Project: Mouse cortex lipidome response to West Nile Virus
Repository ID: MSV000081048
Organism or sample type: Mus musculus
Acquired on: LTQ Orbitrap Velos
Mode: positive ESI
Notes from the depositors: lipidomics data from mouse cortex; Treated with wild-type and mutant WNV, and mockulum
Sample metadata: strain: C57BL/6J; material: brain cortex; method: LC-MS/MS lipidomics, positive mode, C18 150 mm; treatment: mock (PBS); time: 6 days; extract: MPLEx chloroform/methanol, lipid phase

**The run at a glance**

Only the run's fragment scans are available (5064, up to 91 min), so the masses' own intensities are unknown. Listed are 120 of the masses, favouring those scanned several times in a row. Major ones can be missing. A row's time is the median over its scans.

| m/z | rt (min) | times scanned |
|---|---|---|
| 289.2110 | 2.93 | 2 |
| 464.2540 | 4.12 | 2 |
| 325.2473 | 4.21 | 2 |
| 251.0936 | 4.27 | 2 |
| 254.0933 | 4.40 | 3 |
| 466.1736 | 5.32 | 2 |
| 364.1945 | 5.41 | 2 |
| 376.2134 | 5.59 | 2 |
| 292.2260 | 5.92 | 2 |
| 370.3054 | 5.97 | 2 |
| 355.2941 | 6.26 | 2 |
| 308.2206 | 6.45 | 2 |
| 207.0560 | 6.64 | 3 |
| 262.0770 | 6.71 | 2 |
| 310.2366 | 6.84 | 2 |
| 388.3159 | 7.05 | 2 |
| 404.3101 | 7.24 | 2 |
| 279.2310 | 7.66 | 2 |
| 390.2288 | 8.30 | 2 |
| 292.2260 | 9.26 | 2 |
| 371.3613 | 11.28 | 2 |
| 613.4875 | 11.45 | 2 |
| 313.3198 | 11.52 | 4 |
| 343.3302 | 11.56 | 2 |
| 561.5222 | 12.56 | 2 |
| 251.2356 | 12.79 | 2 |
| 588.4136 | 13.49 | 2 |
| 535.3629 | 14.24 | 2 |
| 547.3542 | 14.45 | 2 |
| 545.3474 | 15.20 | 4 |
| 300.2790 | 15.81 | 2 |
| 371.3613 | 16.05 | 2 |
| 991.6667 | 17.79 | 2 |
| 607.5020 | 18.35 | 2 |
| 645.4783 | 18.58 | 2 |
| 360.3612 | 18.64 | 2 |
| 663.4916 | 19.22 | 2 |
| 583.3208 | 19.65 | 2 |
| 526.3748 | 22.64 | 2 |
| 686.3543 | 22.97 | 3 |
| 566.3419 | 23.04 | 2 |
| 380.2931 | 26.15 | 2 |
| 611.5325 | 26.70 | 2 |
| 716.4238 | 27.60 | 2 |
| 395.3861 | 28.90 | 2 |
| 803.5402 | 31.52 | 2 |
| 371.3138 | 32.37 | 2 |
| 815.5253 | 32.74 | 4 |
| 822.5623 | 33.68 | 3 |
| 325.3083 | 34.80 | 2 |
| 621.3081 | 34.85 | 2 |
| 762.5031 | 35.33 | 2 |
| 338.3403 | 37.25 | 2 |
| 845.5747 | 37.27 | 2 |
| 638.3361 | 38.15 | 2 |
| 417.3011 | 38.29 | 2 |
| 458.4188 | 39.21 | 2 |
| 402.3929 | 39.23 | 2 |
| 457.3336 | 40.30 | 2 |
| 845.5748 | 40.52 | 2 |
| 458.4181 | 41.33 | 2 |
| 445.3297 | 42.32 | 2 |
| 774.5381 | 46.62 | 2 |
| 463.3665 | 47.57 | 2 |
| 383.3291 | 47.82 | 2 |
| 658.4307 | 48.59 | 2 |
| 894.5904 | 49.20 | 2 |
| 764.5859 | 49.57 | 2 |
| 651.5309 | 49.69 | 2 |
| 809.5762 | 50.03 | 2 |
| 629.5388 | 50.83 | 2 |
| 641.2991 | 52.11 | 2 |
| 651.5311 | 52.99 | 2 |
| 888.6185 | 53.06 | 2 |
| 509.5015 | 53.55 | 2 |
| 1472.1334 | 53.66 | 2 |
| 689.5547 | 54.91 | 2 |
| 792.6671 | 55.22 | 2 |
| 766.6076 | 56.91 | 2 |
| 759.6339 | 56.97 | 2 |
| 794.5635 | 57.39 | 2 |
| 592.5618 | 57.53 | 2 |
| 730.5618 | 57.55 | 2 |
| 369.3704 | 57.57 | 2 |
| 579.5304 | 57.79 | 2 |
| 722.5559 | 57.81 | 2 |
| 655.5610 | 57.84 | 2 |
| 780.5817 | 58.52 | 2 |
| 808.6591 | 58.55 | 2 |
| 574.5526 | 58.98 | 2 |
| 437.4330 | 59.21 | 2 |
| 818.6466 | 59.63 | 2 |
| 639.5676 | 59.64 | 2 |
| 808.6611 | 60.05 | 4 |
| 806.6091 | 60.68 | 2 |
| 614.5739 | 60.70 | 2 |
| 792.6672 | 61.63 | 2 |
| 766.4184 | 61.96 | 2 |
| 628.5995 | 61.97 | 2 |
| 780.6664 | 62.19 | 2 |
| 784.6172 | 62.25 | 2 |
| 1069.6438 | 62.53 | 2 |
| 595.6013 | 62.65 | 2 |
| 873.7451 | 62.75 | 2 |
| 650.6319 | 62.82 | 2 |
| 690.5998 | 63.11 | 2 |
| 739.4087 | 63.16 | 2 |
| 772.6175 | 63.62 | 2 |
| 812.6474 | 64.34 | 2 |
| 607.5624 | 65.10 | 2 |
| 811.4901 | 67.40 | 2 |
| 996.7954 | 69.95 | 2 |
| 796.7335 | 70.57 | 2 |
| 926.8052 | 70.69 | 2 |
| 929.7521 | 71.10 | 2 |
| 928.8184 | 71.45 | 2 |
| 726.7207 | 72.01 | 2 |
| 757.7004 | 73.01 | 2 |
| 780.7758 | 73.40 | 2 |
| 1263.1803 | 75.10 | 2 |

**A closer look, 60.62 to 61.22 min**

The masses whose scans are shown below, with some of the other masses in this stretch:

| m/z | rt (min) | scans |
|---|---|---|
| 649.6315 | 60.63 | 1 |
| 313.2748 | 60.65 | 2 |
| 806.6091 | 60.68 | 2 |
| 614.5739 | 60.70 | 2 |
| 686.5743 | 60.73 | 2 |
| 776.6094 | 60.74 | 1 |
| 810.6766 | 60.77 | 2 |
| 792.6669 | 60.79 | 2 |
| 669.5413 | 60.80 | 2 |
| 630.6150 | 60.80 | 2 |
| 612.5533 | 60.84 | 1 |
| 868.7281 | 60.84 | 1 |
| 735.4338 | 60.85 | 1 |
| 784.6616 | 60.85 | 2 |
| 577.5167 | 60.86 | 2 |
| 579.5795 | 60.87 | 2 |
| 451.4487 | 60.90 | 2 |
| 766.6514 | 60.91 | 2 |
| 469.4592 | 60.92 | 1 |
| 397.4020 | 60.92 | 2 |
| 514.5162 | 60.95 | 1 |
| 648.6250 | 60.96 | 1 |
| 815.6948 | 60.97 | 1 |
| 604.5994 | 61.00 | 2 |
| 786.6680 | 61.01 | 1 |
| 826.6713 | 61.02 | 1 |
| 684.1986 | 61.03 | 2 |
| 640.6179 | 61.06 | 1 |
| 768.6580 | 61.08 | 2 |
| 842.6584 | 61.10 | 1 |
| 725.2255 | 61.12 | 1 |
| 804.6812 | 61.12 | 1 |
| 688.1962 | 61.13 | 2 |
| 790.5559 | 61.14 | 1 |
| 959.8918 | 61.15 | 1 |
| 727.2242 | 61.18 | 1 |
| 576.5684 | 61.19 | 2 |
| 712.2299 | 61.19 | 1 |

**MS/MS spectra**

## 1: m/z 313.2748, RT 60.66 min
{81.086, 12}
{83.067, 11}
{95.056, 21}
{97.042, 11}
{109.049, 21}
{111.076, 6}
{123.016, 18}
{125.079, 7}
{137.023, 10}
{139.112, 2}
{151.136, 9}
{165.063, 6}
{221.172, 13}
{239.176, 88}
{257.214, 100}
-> Mass differences fit C4H8 to 257.214. By mass alone: 109.049 C3H9O4+.

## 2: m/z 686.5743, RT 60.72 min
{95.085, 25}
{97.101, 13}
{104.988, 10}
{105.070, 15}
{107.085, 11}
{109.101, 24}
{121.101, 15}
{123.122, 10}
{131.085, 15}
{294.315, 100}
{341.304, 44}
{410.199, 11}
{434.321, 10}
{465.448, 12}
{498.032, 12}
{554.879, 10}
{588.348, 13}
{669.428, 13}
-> By mass alone: 131.085 C10H11+, 121.101 C9H13+, 109.101 C8H13+, 107.085 C8H11+, 105.070 C8H9+, 97.101 C7H13+, 95.085 C7H11+.

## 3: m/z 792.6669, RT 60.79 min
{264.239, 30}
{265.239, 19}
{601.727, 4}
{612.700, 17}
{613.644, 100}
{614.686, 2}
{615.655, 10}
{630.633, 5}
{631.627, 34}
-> Composition C48H90NO7+; not identified further. This scan alone may not settle the call.

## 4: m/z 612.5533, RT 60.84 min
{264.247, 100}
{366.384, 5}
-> Ion formula probably C37H74NO5+.

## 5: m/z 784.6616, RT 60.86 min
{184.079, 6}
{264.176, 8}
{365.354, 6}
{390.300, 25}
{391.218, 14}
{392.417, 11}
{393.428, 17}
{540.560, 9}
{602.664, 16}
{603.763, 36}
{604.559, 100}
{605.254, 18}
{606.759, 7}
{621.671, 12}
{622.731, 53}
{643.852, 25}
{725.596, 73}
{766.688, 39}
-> Tentatively the lipid HexCer 40:0;O3 (C46H91NO9, [M+H-H2O]+).

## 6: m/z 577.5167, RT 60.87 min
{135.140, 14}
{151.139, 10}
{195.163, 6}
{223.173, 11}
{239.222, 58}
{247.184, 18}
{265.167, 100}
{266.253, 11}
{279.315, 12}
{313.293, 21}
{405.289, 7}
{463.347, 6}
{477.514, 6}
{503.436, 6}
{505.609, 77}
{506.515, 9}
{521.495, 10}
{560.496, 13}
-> Composition C37H69O4+; not identified further. This scan alone may not settle the call.

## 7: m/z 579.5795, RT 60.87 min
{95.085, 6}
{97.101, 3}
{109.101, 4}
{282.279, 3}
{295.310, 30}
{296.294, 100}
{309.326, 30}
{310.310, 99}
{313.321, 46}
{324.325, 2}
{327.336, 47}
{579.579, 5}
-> Likely N-[2-(heptadecanoylamino)ethyl]octadecanamide, CCCCCCCCCCCCCCCCCC(=O)NCCNC(=O)CCCCCCCCCCCCCCCC or a close isomer (C37H74N2O2, [M+H]+). Estimated probability 0.74. Class: Fatty Acyls.
Peak assignments: 95.085 = C7H11+; 295.310 = C19H39N2+; 296.294 = C19H38NO+; 309.326 = C20H41N2+; 310.310 = C20H40NO+; 313.321 = C19H41N2O+; 327.336 = C20H43N2O+; 579.579 = precursor

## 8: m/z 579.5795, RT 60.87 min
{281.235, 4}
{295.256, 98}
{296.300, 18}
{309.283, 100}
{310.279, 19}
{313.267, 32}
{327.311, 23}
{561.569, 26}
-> Composition C37H75N2O2+; not identified further. This scan alone may not settle the call. Some main peaks are unassigned, so the spectrum may be mixed.

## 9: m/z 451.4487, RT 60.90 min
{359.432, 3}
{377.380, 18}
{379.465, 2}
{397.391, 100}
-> Ion formula probably C30H59O2+. This ion alone may not settle the call. Some main peaks are unassigned, so the spectrum may be mixed.

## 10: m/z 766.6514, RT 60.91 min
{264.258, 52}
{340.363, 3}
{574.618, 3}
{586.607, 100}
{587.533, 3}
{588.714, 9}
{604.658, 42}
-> Composition C46H88NO7+; not identified further. This scan alone may not settle the call.

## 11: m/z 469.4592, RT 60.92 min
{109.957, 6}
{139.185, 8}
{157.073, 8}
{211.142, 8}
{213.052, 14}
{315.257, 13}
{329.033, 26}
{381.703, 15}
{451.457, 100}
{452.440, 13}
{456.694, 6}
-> Ion formula probably C30H61O3+. This scan alone may not settle the call.

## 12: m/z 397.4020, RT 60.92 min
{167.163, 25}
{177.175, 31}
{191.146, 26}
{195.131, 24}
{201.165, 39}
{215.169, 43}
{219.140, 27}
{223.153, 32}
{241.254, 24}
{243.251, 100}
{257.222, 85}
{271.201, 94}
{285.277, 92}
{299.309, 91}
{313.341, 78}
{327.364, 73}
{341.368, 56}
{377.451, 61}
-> Ion formula probably C26H53O2+. Some main peaks are unassigned, so the spectrum may be mixed.

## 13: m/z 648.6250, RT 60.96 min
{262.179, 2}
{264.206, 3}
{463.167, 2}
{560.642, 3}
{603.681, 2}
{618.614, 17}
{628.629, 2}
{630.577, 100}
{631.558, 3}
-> Ion formula probably C42H82NO3+. This scan alone may not settle the call. Some main peaks are unassigned, so the spectrum may be mixed.

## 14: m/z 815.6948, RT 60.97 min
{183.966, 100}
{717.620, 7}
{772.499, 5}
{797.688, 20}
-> Ion formula probably C47H96N2O6P+.

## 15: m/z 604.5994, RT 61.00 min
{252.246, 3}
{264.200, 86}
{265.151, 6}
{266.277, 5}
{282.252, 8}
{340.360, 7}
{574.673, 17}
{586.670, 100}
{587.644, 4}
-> Composition C40H78NO2+; not identified further. This scan alone may not settle the call. Some main peaks are unassigned, so the spectrum may be mixed.

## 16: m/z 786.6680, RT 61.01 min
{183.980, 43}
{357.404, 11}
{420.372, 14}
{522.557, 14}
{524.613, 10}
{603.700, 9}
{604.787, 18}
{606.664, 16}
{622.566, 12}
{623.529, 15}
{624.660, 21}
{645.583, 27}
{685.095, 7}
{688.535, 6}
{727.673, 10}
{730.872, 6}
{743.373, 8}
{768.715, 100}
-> Ion formula probably C46H90NO8+. The selected precursor is its M+2 isotope peak.

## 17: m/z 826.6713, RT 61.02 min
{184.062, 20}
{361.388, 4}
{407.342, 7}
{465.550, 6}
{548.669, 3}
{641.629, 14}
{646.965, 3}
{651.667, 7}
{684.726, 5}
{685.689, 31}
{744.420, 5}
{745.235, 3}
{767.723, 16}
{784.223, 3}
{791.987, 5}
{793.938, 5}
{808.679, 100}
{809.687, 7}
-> Ion formula probably C48H92NO9+. This scan alone may not settle the call.

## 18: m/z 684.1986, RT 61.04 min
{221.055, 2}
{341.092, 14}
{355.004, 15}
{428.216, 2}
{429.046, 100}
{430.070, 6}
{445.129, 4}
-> Reads as siloxane background ion. This scan alone may not settle the call. Estimated probability 0.93.

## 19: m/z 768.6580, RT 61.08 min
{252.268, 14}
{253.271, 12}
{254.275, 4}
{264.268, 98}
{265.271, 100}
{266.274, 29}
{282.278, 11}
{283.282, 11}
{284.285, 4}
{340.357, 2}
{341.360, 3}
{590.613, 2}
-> Ion formula probably C46H88NO7+. The selected precursor is its M+2 isotope peak.

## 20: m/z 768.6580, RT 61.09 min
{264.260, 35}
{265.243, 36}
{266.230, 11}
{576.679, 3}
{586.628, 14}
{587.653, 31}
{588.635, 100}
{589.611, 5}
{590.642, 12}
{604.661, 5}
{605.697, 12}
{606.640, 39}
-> Ion formula probably C46H88NO7+. The selected precursor is its M+2 isotope peak.

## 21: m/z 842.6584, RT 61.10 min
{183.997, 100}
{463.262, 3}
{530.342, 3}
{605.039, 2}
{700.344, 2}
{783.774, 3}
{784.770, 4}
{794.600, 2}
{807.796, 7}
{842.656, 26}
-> Composition C48H93NO8P+; not identified further. This scan alone may not settle the call. Some main peaks are unassigned, so the spectrum may be mixed.

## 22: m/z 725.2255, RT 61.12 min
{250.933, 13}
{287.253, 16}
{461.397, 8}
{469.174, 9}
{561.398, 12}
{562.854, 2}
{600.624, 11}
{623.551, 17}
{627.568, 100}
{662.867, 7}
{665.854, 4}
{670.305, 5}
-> Ion formula probably C33H41O18+. This scan alone may not settle the call. Some main peaks are unassigned, so the spectrum may be mixed.

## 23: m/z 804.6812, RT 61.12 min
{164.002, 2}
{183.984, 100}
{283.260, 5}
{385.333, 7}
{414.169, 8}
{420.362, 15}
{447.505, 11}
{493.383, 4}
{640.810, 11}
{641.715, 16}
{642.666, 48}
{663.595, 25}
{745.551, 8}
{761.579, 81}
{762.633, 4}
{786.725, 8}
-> Ion formula probably C46H95NO7P+. This scan alone may not settle the call. Some main peaks are unassigned, so the spectrum may be mixed.

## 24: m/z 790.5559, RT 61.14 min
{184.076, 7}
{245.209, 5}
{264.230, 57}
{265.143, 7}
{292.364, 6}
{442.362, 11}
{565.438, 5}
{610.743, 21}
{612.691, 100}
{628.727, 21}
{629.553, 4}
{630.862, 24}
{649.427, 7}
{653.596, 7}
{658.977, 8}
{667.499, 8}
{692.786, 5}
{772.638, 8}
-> Ion formula probably C42H81NO10P+. Some main peaks are unassigned, so the spectrum may be mixed.

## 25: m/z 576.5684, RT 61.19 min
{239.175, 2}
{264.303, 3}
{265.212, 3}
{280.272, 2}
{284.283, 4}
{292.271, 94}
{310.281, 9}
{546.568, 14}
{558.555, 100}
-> Reads as inorganic or metal-containing ion. Estimated probability 0.80.

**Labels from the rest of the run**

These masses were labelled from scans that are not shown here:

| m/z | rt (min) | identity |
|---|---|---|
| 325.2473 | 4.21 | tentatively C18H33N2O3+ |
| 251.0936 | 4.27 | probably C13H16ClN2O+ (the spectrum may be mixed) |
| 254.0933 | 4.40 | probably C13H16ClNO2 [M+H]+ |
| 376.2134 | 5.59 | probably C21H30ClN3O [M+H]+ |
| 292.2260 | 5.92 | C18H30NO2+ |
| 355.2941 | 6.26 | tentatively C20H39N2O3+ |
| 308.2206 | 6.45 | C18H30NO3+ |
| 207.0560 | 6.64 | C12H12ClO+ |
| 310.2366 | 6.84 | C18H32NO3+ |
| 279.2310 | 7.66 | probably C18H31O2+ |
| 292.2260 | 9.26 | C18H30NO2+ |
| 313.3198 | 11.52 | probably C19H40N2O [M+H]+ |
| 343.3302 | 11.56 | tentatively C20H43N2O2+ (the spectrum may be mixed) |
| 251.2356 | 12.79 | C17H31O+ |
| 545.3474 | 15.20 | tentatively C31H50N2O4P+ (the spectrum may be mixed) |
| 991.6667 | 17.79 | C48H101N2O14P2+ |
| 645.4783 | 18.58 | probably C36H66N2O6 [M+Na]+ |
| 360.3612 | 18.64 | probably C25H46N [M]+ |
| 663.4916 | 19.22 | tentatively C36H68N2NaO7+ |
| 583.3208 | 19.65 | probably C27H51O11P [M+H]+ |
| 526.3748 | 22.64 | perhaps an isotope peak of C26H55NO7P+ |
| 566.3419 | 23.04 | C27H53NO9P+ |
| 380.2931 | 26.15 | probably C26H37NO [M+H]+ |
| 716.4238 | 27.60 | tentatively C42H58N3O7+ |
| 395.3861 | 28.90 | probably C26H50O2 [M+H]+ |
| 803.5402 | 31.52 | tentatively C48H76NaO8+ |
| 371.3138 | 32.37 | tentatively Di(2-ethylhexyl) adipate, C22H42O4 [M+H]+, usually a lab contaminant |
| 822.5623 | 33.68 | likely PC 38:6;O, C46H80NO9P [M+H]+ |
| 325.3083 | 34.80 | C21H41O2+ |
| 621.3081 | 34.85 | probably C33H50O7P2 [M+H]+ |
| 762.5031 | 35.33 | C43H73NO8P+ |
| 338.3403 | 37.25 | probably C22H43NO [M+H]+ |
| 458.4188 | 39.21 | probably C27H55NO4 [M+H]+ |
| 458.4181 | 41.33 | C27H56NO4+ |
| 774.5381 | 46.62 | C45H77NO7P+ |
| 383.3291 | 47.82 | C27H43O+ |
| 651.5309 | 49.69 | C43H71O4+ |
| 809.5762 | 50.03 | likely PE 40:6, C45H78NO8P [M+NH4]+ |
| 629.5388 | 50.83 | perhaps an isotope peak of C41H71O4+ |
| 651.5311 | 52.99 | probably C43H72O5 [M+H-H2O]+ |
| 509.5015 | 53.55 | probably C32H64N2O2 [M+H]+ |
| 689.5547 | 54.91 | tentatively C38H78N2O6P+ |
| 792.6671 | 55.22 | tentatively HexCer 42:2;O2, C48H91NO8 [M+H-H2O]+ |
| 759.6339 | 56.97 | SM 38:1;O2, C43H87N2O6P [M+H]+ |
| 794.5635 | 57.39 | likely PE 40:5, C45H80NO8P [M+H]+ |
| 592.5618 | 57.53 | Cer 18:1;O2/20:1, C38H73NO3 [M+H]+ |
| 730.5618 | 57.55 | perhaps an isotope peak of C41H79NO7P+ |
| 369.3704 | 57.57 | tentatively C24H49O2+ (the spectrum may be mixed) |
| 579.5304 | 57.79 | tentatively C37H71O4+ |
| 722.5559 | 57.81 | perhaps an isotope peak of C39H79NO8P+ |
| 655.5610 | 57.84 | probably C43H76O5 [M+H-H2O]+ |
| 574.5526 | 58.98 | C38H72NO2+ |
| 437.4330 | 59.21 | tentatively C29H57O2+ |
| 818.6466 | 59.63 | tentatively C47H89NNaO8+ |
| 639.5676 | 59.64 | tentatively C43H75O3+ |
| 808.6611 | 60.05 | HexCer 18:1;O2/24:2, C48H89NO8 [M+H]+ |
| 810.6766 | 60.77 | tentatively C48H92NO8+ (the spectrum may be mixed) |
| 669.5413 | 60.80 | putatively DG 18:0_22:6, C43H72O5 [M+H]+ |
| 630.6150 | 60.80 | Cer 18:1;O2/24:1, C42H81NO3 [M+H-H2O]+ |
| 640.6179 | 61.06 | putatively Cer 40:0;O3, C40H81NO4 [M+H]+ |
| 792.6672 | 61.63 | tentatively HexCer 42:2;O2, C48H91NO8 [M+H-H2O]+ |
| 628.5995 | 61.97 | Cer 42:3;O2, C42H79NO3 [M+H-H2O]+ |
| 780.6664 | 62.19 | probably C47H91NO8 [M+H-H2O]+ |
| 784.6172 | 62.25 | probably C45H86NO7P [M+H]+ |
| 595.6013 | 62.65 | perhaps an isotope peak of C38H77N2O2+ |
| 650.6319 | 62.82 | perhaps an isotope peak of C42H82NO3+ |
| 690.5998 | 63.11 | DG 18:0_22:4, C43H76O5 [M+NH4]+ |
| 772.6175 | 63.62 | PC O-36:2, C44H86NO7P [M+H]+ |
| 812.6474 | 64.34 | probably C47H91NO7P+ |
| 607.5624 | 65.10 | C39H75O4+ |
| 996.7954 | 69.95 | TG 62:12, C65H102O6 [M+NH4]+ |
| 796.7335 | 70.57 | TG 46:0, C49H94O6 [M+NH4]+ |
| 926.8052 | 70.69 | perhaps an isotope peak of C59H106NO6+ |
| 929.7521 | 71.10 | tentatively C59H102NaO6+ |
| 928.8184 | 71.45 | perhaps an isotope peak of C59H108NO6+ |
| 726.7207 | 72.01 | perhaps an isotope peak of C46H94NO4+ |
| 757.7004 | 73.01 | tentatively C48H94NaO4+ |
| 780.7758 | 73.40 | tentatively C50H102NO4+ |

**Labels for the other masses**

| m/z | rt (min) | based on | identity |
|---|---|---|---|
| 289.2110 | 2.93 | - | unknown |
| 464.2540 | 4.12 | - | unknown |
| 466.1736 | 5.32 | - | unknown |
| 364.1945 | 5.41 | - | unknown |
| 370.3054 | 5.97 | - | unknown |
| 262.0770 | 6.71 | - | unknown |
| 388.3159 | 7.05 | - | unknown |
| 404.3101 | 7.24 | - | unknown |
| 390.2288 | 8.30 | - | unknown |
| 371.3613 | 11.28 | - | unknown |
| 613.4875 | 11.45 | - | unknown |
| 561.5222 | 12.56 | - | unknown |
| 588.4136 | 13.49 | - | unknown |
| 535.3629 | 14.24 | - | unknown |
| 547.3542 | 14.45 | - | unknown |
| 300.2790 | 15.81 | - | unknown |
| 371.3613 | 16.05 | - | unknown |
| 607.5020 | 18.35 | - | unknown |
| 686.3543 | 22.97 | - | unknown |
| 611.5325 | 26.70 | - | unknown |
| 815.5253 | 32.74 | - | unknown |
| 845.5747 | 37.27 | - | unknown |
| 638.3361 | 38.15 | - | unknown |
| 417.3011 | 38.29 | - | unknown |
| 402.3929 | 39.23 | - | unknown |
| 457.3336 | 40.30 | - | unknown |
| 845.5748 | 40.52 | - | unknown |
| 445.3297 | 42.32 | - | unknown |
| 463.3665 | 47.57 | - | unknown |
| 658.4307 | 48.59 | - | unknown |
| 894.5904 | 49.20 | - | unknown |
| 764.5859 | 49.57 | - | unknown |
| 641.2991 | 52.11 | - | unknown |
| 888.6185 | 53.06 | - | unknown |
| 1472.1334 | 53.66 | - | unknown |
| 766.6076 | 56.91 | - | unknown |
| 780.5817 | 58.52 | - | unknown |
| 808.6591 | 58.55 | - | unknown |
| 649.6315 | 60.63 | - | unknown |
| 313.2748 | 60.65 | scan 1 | unknown |
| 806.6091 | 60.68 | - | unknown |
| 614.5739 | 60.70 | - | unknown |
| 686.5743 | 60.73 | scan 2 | unknown |
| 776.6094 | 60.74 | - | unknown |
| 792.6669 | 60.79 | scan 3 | probably C48H90NO7+ |
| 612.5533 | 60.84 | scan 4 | tentatively C37H74NO5+ |
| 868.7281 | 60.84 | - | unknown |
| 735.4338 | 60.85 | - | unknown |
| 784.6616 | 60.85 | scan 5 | tentatively HexCer 40:0;O3, C46H91NO9 [M+H-H2O]+ |
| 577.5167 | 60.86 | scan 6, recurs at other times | probably C37H69O4+ (perhaps background, or a peak's tail) |
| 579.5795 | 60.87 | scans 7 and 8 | likely N-[2-(heptadecanoylamino)ethyl]octadecanamide or an isomer, C37H74N2O2 [M+H]+, usually a lab contaminant |
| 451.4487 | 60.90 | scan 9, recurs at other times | tentatively C30H59O2+ (the spectrum may be mixed) (perhaps background, or a peak's tail) |
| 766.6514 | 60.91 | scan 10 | probably C46H88NO7+ |
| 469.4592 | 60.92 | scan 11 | tentatively C30H61O3+ |
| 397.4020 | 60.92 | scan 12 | tentatively C26H53O2+ (the spectrum may be mixed) |
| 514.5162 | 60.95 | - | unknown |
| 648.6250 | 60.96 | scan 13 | tentatively C42H82NO3+ (the spectrum may be mixed) |
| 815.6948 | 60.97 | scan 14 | tentatively C47H96N2O6P+ |
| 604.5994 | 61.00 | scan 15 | probably C40H78NO2+ (the spectrum may be mixed) |
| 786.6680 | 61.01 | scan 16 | perhaps an isotope peak of C46H90NO8+ |
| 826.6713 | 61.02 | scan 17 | tentatively C48H92NO9+ |
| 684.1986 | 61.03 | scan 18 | probably a siloxane background ion |
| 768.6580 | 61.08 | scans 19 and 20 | perhaps an isotope peak of C46H88NO7+ |
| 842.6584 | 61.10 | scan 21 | probably C48H93NO8P+ (the spectrum may be mixed) |
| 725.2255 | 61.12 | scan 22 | tentatively C33H41O18+ (the spectrum may be mixed) |
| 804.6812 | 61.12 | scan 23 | tentatively C46H95NO7P+ (the spectrum may be mixed) |
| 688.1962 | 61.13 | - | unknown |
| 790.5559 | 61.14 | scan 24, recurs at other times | tentatively C42H81NO10P+ (the spectrum may be mixed) (perhaps background, or a peak's tail) |
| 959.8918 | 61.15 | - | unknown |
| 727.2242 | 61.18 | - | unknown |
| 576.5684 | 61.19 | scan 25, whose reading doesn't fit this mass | unknown |
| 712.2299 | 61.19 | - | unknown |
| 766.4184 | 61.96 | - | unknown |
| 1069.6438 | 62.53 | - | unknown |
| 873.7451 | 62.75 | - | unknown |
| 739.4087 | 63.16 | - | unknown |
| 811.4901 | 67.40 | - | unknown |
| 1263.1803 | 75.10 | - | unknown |